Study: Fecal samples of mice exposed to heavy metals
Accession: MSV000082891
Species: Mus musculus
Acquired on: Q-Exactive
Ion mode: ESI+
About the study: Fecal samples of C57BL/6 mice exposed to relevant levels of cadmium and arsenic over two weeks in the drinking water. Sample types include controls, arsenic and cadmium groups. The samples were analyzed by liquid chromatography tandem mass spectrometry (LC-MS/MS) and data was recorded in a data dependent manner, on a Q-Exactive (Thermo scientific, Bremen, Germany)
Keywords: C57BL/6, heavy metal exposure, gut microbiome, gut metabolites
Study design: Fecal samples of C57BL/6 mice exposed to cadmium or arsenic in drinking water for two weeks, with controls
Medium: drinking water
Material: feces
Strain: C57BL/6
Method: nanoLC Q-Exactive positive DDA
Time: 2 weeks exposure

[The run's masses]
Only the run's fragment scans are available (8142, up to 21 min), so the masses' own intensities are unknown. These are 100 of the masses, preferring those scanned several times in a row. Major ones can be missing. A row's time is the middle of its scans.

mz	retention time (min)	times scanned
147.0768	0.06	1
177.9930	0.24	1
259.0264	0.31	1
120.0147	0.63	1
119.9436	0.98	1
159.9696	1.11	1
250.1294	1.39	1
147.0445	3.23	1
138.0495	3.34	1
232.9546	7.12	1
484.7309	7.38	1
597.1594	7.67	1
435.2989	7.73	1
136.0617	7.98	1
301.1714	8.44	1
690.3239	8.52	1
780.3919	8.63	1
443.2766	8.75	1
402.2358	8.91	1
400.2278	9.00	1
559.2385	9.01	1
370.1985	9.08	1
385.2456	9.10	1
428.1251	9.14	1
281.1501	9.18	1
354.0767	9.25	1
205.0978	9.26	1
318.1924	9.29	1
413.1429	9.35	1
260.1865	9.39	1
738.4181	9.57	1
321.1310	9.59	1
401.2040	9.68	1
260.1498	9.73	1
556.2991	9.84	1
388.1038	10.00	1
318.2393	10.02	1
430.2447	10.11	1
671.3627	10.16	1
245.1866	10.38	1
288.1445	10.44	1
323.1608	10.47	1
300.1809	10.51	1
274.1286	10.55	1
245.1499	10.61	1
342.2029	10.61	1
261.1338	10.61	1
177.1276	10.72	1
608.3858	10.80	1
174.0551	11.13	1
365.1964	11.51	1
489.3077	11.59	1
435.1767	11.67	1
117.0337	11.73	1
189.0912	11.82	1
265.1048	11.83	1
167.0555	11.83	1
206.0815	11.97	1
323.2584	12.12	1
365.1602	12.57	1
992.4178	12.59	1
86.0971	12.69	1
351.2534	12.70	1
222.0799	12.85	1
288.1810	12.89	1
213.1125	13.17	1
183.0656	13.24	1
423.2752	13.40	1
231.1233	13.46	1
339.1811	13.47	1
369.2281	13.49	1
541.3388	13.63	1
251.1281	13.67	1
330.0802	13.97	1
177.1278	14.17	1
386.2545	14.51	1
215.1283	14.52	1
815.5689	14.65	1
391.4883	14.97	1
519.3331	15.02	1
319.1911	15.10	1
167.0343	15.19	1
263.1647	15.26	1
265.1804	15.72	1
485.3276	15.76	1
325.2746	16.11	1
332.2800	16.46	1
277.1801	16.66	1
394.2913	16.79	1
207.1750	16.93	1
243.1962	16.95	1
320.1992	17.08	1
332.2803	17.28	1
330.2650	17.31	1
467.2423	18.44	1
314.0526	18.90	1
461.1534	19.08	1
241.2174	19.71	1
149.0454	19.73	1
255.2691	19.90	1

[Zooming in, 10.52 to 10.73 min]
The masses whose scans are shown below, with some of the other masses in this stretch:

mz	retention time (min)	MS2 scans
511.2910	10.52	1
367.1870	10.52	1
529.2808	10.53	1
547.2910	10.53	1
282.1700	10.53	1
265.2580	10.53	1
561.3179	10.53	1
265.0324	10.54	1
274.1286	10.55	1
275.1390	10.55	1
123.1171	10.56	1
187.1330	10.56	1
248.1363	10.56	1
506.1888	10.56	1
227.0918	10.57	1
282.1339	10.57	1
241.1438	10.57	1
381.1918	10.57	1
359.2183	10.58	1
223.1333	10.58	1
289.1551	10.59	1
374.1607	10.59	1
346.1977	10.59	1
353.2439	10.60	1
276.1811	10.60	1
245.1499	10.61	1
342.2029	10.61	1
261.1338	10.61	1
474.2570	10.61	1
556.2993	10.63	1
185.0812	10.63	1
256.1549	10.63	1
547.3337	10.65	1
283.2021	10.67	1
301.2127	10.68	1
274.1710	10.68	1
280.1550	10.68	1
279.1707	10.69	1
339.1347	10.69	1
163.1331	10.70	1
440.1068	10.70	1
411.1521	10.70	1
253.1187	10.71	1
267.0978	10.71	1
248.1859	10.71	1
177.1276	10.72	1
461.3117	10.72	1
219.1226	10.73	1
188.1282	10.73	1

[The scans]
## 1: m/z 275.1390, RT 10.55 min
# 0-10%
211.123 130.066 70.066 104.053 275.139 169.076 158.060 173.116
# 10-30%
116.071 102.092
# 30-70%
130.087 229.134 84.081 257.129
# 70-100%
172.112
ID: C15H19N2O3+; most likely C15H18N2O3 as [M+H]+. No structure assigned. Confidence 0.99.
Fragment ions:
275.139 = precursor
257.129 = C15H17N2O2+ loss of H2O
229.134 = C14H17N2O+ loss of CH2O2
211.123 = C14H15N2+ loss of CH2O2 + H2O
172.112 = C12H14N+
130.087 = C6H12NO2+
130.066 = C9H8N+
116.071 = C5H10NO2+
102.092 = C5H12NO+
84.081 = C5H10N+
70.066 = C4H8N+
Candidates for C15H18N2O3 [M+H]+, with the chance of each:
CC(C)C(NCC(=O)c1c[nH]c2ccccc12)C(=O)O (in silico), p=0.12
not listed, p=0.88

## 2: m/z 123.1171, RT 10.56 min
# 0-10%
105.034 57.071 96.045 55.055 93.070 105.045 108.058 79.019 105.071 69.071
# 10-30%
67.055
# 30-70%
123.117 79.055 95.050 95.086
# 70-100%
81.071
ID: The ion is C9H15+. Confidence 1.00.
Fragment ions:
123.117 = precursor
95.086 = C7H11+ loss of C2H4
81.071 = C6H9+ loss of C3H6
79.055 = C6H7+ loss of C3H8
67.055 = C5H7+ loss of C4H8
57.071 = C4H9+ loss of C5H6

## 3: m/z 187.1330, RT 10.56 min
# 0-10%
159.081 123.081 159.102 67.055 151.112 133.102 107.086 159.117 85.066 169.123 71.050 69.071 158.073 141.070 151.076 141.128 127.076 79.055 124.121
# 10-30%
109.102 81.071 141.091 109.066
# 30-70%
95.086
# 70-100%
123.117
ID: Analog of Geranic acid (CC(C)=CCCC(C)=CC(=O)O); mass difference +18.0106, +H2O. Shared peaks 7, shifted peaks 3. That gives C10H19O3+. Treat the relationship as a lead only.
Fragment ions:
169.123 = C10H17O2+ loss of H2O
151.112 = C10H15O+ loss of 2 H2O
141.128 = C9H17O+ loss of CH2O2
123.117 = C9H15+ loss of CH2O2 + H2O
109.102 = C8H13+ loss of C2H6O3
109.066 = C7H9O+
107.086 = C8H11+
95.086 = C7H11+ loss of C3H8O3
81.071 = C6H9+
71.050 = C4H7O+
69.071 = C5H9+

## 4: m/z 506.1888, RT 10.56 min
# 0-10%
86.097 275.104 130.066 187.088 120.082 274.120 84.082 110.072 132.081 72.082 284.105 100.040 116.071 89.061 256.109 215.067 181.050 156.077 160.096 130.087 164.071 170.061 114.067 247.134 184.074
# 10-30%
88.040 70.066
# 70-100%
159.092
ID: C22H28N5O9+; most likely C22H27N5O9 as [M+H]+. No structure assigned. Confidence 0.98. Likely class: Polypeptides.
Fragment ions:
284.105 = C15H14N3O3+
275.104 = C14H15N2O4+
274.120 = C14H16N3O3+
187.088 = C11H11N2O+
159.092 = C10H11N2+
132.081 = C9H10N+
130.066 = C9H8N+
120.082 = C8H10N+
116.071 = C5H10NO2+
110.072 = C5H8N3+
100.040 = C4H6NO2+
88.040 = C3H6NO2+
86.097 = C5H12N+
84.082 = C5H10N+
72.082 = C4H10N+
70.066 = C4H8N+

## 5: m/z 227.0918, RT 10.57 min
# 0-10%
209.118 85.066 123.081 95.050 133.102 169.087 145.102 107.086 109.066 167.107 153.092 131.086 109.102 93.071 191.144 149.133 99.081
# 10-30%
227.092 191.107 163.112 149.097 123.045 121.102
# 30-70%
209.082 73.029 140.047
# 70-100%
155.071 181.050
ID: C11H15O5+; most likely C11H14O5 as [M+H]+. No structure assigned. Confidence 0.95. Likely class: Organooxygen compounds.
Fragment ions:
227.092 = precursor
209.082 = C11H13O4+ loss of H2O
181.050 = C9H9O4+ loss of C2H6O
169.087 = C9H13O3+ loss of C2H2O2
155.071 = C8H11O3+ loss of C3H4O2
153.092 = C9H13O2+ loss of C2H2O3
149.097 = C10H13O+ loss of CH2O4
140.047 = C7H8O3+•
131.086 = C10H11+ loss of CH4O5
123.081 = C8H11O+
123.045 = C7H7O2+
121.102 = C9H13+
109.102 = C8H13+
109.066 = C7H9O+
107.086 = C8H11+
99.081 = C6H11O+
95.050 = C6H7O+
93.071 = C7H9+
85.066 = C5H9O+
73.029 = C3H5O2+
Candidates for C11H14O5 [M+H]+, with the chance of each:
COc1cc(C(=O)CCO)cc(OC)c1O, p=0.44
COc1cc(C(=O)CCO)cc(CO)c1O, p=0.03
not listed, p=0.53

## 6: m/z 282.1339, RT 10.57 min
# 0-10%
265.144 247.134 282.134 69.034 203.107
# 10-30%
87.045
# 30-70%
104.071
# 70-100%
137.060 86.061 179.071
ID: C14H20NO5+; most likely C14H19NO5 as [M+H]+. No structure assigned. Confidence 0.99.
Fragment ions:
282.134 = precursor
179.071 = C10H11O3+
137.060 = C8H9O2+
104.071 = C4H10NO2+
87.045 = C4H7O2+
86.061 = C4H8NO+
Candidates for C14H19NO5 [M+H]+, with the chance of each:
COc1cc(CCC(=O)NCCCC(=O)O)ccc1O, p=0.48
not listed, p=0.52

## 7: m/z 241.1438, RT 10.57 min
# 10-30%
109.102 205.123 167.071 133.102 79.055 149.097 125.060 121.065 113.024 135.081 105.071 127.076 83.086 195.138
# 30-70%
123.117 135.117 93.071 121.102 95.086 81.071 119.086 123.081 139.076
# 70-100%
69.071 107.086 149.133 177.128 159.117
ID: C13H21O4+; most likely C13H20O4 as [M+H]+. No structure assigned. Confidence 0.84.
Fragment ions:
205.123 = C13H17O2+ loss of 2 H2O
195.138 = C12H19O2+ loss of CH2O2
177.128 = C12H17O+ loss of CH2O2 + H2O
167.071 = C9H11O3+ loss of C4H10O
159.117 = C12H15+
149.133 = C11H17+ loss of C2H4O4
149.097 = C10H13O+ loss of C3H8O3
139.076 = C8H11O2+
135.117 = C10H15+
135.081 = C9H11O+
133.102 = C10H13+
127.076 = C7H11O2+
125.060 = C7H9O2+
123.117 = C9H15+
123.081 = C8H11O+
121.102 = C9H13+
121.065 = C8H9O+
119.086 = C9H11+
113.024 = C5H5O3+
109.102 = C8H13+
107.086 = C8H11+
105.071 = C8H9+
95.086 = C7H11+
93.071 = C7H9+
83.086 = C6H11+
81.071 = C6H9+
79.055 = C6H7+
69.071 = C5H9+

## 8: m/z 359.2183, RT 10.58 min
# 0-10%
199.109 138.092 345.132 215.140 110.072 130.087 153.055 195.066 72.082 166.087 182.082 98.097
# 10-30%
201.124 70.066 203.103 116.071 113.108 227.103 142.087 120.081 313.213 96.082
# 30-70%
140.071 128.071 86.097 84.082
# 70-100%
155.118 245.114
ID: C17H31N2O6+; most likely C17H30N2O6 as [M+H]+. No structure assigned. Confidence 0.95. Likely class: Carboxylic acids and derivatives.
Fragment ions:
313.213 = C16H29N2O4+ loss of CH2O2
245.114 = C10H17N2O5+
227.103 = C10H15N2O4+
215.140 = C10H19N2O3+
203.103 = C8H15N2O4+
201.124 = C9H17N2O3+
199.109 = C9H15N2O3+
195.066 = C10H11O4+
182.082 = C9H12NO3+
166.087 = C9H12NO2+
155.118 = C8H15N2O+
153.055 = C8H9O3+
142.087 = C7H12NO2+
140.071 = C7H10NO2+
138.092 = C8H12NO+
130.087 = C6H12NO2+
128.071 = C6H10NO2+
120.081 = C8H10N+
116.071 = C5H10NO2+
113.108 = C6H13N2+
98.097 = C6H12N+
96.082 = C6H10N+
86.097 = C5H12N+
84.082 = C5H10N+
72.082 = C4H10N+
70.066 = C4H8N+

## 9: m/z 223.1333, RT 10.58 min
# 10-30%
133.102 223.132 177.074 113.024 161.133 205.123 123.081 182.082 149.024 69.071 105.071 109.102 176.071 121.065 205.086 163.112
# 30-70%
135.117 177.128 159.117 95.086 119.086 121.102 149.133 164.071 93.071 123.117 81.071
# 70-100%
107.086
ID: The ion is C13H19O3+. Confidence 1.00.
Fragment ions:
223.132 = precursor
205.123 = C13H17O2+ loss of H2O
177.128 = C12H17O+ loss of CH2O2
163.112 = C11H15O+ loss of C2H4O2
161.133 = C12H17+ loss of CH2O3
159.117 = C12H15+ loss of CH2O2 + H2O
149.133 = C11H17+ loss of C2H2O3
135.117 = C10H15+ loss of C3H4O3
133.102 = C10H13+ loss of C3H6O3
123.117 = C9H15+
123.081 = C8H11O+
121.102 = C9H13+
121.065 = C8H9O+
119.086 = C9H11+
113.024 = C5H5O3+
109.102 = C8H13+
107.086 = C8H11+
105.071 = C8H9+
95.086 = C7H11+
93.071 = C7H9+
81.071 = C6H9+
69.071 = C5H9+

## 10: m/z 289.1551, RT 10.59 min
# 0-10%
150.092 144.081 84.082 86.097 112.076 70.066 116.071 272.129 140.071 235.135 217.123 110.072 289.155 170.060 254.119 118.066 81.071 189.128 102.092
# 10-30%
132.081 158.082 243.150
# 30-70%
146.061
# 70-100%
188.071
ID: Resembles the [M+H]+ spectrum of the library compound (CC(O)CNC(Cc1c[nH]c2ccccc12)C(=O)O, m/z 263.1390); the precursor differs by +C2H2. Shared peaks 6, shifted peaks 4. Formula C16H20N2O3, [M+H]+. Probably C2H2 more (two carbons and a double bond); the site is not known. The formula is firmer than the structure.
Fragment ions:
289.155 = precursor
243.150 = C15H19N2O+ loss of CH2O2
188.071 = C11H10NO2+
170.060 = C11H8NO+
158.082 = C7H12NO3+
146.061 = C9H8NO+
144.081 = C10H10N+
140.071 = C7H10NO2+
132.081 = C9H10N+
118.066 = C8H8N+
112.076 = C6H10NO+

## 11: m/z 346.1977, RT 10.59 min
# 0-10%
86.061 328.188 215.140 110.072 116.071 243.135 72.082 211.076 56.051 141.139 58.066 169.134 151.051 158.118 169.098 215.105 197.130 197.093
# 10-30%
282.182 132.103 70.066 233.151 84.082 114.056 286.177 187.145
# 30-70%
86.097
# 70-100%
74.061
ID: C15H28N3O6+; most likely C15H27N3O6 as [M+H]+. No structure assigned. Confidence 0.91.
Fragment ions:
328.188 = C15H26N3O5+ loss of H2O
286.177 = C13H24N3O4+ loss of C2H4O2
282.182 = C14H24N3O3+ loss of CH2O2 + H2O
243.135 = C11H19N2O4+
233.151 = C10H21N2O4+
215.140 = C10H19N2O3+
215.105 = C9H15N2O4+
197.130 = C10H17N2O2+
197.093 = C9H13N2O3+
187.145 = C9H19N2O2+
169.134 = C9H17N2O+
169.098 = C8H13N2O2+
158.118 = C8H16NO2+
151.051 = C7H7N2O2+
141.139 = C8H17N2+
132.103 = C6H14NO2+
116.071 = C5H10NO2+
114.056 = C5H8NO2+
110.072 = C5H8N3+
86.097 = C5H12N+
86.061 = C4H8NO+
84.082 = C5H10N+
74.061 = C3H8NO+
72.082 = C4H10N+
70.066 = C4H8N+
58.066 = C3H8N+
56.051 = C3H6N+

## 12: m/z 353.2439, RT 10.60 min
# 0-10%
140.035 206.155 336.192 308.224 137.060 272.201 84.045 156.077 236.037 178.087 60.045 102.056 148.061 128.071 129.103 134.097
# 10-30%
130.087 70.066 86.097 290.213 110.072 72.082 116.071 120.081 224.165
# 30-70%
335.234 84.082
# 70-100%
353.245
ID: Formula only (level 4): C19H32N2O4, [M+H]+.
Fragment ions:
353.245 = precursor
335.234 = C19H31N2O3+ loss of H2O
308.224 = C18H30NO3+ loss of CH3NO
290.213 = C18H28NO2+ loss of CH5NO2
272.201 = C18H26NO+
224.165 = C13H22NO2+
206.155 = C13H20NO+
178.087 = C10H12NO2+
148.061 = C5H10NO4+
140.035 = C6H6NO3+
137.060 = C8H9O2+
134.097 = C9H12N+
130.087 = C6H12NO2+
129.103 = C6H13N2O+
128.071 = C6H10NO2+
120.081 = C8H10N+
116.071 = C5H10NO2+
102.056 = C4H8NO2+
86.097 = C5H12N+
84.082 = C5H10N+
84.045 = C4H6NO+
72.082 = C4H10N+
70.066 = C4H8N+
60.045 = C2H6NO+

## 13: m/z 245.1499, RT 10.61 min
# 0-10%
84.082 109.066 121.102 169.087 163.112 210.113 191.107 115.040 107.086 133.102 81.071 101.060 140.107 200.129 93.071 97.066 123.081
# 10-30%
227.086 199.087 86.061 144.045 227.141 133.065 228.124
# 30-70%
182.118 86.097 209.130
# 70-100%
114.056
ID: C11H21N2O4+; most likely C11H20N2O4 as [M+H]+. No structure assigned. Confidence 0.77. Likely class: Carboxylic acids and derivatives.
Fragment ions:
228.124 = C11H18NO4+ loss of NH3
227.141 = C11H19N2O3+ loss of H2O
210.113 = C11H16NO3+ loss of H2O + NH3
209.130 = C11H17N2O2+ loss of 2 H2O
200.129 = C10H18NO3+ loss of CH3NO
182.118 = C10H16NO2+ loss of CH5NO2
169.087 = C9H13O3+ loss of C2H8N2O
140.107 = C8H14NO+
133.102 = C10H13+
133.065 = C9H9O+
123.081 = C8H11O+
121.102 = C9H13+
115.040 = C5H7O3+
114.056 = C5H8NO2+
109.066 = C7H9O+
107.086 = C8H11+
101.060 = C5H9O2+
97.066 = C6H9O+
93.071 = C7H9+
86.097 = C5H12N+
86.061 = C4H8NO+
84.082 = C5H10N+
81.071 = C6H9+

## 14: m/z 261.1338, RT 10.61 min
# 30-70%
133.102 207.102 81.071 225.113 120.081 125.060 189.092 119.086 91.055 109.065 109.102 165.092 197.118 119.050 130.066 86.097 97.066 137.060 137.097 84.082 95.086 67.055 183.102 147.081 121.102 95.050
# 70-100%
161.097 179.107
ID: Neutral losses: 2 H2O to 225.113, 3 H2O to 207.102, CH2O2 + H2O to 197.118, C6H12O6 to 81.071. Fragments with one fitting formula: 130.066 C9H8N+, 125.060 C7H9O2+, 121.102 C9H13+, 120.081 C8H10N+, 109.102 C8H13+, 109.065 C7H9O+, 97.066 C6H9O+, 95.086 C7H11+, 95.050 C6H7O+, 86.097 C5H12N+, 84.082 C5H10N+, 81.071 C6H9+, 67.055 C5H7+. Possible markers: 130.066 (indole methylene), 120.081 (phenylalanine immonium), 86.097 (leucine or isoleucine immonium). No confident formula. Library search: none.

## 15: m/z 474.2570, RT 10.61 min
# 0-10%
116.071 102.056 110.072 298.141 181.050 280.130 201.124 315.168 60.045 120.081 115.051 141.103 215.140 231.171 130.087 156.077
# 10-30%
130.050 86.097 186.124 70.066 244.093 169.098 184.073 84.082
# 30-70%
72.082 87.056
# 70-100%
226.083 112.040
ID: Ion formula probably C20H36N5O8+. Confidence 0.57.
Fragment ions:
315.168 = C13H23N4O5+
298.141 = C13H20N3O5+
280.130 = C13H18N3O4+
244.093 = C9H14N3O5+
226.083 = C9H12N3O4+
215.140 = C10H19N2O3+
201.124 = C9H17N2O3+
186.124 = C8H16N3O2+
181.050 = C9H9O4+
169.098 = C8H13N2O2+
141.103 = C7H13N2O+
130.050 = C5H8NO3+
120.081 = C8H10N+
116.071 = C5H10NO2+
115.051 = C4H7N2O2+
112.040 = C5H6NO2+
110.072 = C5H8N3+
102.056 = C4H8NO2+
87.056 = C3H7N2O+
86.097 = C5H12N+
84.082 = C5H10N+
72.082 = C4H10N+
70.066 = C4H8N+
60.045 = C2H6NO+
Candidates for C20H35N5O8 [M+H]+, with the chance of each:
Gln-Asp-Val-Leu, CC(C)CC(NC(=O)C(NC(=O)C(CC(=O)O)NC(=O)C(N)CCC(N)=O)C(C)C)C(=O)O, p=0.21
CCC(C)C(N)C(=O)NC(C(=O)NCC(=O)NCC(=O)NC(CCC(=O)O)C(=O)O)C(C)C, p=0.04
not listed, p=0.75

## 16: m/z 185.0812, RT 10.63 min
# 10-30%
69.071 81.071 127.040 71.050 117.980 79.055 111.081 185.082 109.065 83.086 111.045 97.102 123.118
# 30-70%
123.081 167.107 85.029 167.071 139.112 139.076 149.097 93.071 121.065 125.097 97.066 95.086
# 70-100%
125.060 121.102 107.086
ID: C9H13O4+; most likely C9H12O4 as [M+H]+. No structure assigned. Confidence 0.83.
Fragment ions:
185.082 = precursor
167.071 = C9H11O3+ loss of H2O
139.076 = C8H11O2+ loss of CH2O2
127.040 = C6H7O3+ loss of C3H6O
125.060 = C7H9O2+ loss of C2H4O2
123.081 = C8H11O+ loss of CH2O3
121.065 = C8H9O+ loss of CH2O2 + H2O
111.081 = C7H11O+ loss of C2H2O3
111.045 = C6H7O2+ loss of C3H6O2
109.065 = C7H9O+ loss of C2H4O3
107.086 = C8H11+ loss of CH2O4
97.102 = C7H13+ loss of C2O4
97.066 = C6H9O+ loss of C3H4O3
95.086 = C7H11+ loss of C2H2O4
93.071 = C7H9+ loss of C2H4O4
85.029 = C4H5O2+
83.086 = C6H11+
81.071 = C6H9+
79.055 = C6H7+
71.050 = C4H7O+
69.071 = C5H9+

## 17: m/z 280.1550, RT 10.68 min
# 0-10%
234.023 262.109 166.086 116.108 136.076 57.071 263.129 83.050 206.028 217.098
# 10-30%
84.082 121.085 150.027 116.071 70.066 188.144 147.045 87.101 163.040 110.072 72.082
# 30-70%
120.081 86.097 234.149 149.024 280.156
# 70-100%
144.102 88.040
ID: The ion is C15H22NO4+. Confidence 1.00. Likely class: Carboxylic acids and derivatives.
Fragment ions:
280.156 = precursor
263.129 = C15H19O4+ loss of NH3
234.149 = C14H20NO2+ loss of CH2O2
188.144 = C13H18N+ loss of C2H4O4
166.086 = C9H12NO2+
163.040 = C9H7O3+
149.024 = C8H5O3+
147.045 = C9H7O2+
144.102 = C7H14NO2+
136.076 = C8H10NO+
120.081 = C8H10N+
116.108 = C6H14NO+
116.071 = C5H10NO2+
88.040 = C3H6NO2+
86.097 = C5H12N+
84.082 = C5H10N+
83.050 = C5H7O+
72.082 = C4H10N+
70.066 = C4H8N+
57.071 = C4H9+

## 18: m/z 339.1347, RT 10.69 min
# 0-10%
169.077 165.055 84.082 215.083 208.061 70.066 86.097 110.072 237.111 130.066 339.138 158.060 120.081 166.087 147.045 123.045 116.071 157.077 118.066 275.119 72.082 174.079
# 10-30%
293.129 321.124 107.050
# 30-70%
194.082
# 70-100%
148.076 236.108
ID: C19H19N2O4+; most likely C19H18N2O4 as [M+H]+. No structure assigned. Confidence 0.87. Likely class: Carboxylic acids and derivatives.
Fragment ions:
339.138 = precursor
321.124 = C19H17N2O3+ loss of H2O
293.129 = C18H17N2O2+ loss of CH2O2
236.108 = C16H14NO+
215.083 = C12H11N2O2+
208.061 = C10H10NO4+
194.082 = C10H12NO3+
169.077 = C11H9N2+
165.055 = C9H9O3+
148.076 = C9H10NO+
107.050 = C7H7O+
86.097 = C5H12N+
84.082 = C5H10N+
70.066 = C4H8N+
Candidates for C19H18N2O4 [M+H]+, with the chance of each:
O=C(CNC(Cc1ccc(O)cc1)C(=O)O)c1c[nH]c2ccccc12 (in silico), p=0.11
not listed, p=0.89

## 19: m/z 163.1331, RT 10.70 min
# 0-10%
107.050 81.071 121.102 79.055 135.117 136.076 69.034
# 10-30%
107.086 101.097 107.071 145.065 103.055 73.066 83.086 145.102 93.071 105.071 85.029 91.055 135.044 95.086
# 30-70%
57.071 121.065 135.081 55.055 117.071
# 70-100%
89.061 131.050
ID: C8H19O3+; most likely C8H18O3 as [M+H]+. No structure assigned. Confidence 0.75.
Fragment ions:
107.071 = C4H11O3+ loss of C4H8
101.097 = C6H13O+ loss of C2H6O2
95.086 = C7H11+
93.071 = C7H9+
89.061 = C4H9O2+ loss of C4H10O
83.086 = C6H11+
81.071 = C6H9+
79.055 = C6H7+
73.066 = C4H9O+ loss of C4H10O2
69.034 = C4H5O+
57.071 = C4H9+
55.055 = C4H7+
Candidates for C8H18O3 [M+H]+, with the chance of each:
CC(O)CCOCCC(C)O, p=0.13
CCOC(OCCO)C(C)C (in silico), p=0.03
not listed, p=0.84

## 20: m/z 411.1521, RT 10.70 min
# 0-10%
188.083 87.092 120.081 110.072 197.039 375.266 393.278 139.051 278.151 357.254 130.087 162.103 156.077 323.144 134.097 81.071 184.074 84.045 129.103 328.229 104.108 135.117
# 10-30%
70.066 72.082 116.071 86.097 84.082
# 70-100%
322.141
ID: Ion formula probably C17H23N4O8+. This ion alone may not settle the call. Confidence 0.54.
Fragment ions:
322.141 = C15H20N3O5+ loss of C2H3NO3
278.151 = C14H20N3O3+
188.083 = C10H10N3O+
139.051 = C6H7N2O2+
120.081 = C8H10N+
116.071 = C5H10NO2+
110.072 = C5H8N3+
87.092 = C4H11N2+
86.097 = C5H12N+
84.082 = C5H10N+
72.082 = C4H10N+
70.066 = C4H8N+

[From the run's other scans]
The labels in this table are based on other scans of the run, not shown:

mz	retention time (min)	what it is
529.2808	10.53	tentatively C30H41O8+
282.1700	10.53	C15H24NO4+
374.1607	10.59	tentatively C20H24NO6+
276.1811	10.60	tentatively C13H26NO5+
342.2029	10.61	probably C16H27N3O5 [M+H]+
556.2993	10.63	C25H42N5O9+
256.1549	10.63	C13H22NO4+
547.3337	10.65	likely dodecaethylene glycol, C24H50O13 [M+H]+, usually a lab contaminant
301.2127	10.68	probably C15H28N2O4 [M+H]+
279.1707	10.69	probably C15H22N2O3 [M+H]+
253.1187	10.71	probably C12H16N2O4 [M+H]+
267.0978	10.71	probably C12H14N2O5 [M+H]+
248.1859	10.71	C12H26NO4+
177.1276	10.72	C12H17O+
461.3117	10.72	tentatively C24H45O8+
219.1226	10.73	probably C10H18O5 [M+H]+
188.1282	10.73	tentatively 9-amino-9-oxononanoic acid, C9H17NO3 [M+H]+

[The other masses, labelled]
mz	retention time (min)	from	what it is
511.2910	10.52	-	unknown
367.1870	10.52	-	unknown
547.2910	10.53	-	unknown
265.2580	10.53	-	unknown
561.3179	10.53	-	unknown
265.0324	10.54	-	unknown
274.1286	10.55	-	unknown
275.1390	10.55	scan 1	probably C15H18N2O3 [M+H]+
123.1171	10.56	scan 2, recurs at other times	C9H15+ (perhaps background, or a peak's tail)
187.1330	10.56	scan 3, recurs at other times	C10H19O3+ (perhaps background, or a peak's tail)
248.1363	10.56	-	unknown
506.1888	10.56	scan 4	probably C22H27N5O9 [M+H]+
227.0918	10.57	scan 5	probably C11H14O5 [M+H]+
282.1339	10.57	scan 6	probably C14H19NO5 [M+H]+
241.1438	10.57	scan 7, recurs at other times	probably C13H20O4 [M+H]+ (perhaps background, or a peak's tail)
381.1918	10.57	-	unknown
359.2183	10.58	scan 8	probably C17H30N2O6 [M+H]+
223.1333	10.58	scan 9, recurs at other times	C13H19O3+ (perhaps background, or a peak's tail)
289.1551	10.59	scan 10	probably C16H20N2O3 [M+H]+
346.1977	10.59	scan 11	probably C15H27N3O6 [M+H]+
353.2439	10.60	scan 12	probably C19H32N2O4 [M+H]+
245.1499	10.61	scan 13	probably C11H20N2O4 [M+H]+
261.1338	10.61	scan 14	unknown
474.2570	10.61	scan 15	tentatively C20H36N5O8+
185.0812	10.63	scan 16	probably C9H12O4 [M+H]+
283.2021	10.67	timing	probably [M+H-H2O]+ of the molecule that gives 301.2127 (C15H28N2O4)
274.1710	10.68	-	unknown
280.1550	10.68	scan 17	C15H22NO4+
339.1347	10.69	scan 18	probably C19H18N2O4 [M+H]+
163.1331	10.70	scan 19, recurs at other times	probably C8H18O3 [M+H]+ (perhaps background, or a peak's tail)
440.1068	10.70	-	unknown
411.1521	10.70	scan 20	tentatively C17H23N4O8+

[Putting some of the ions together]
- At 10.68 min, 2 masses probably come from one molecule, C15H28N2O4: 301.2127 [M+H]+ and 283.2021 [M+H-H2O]+.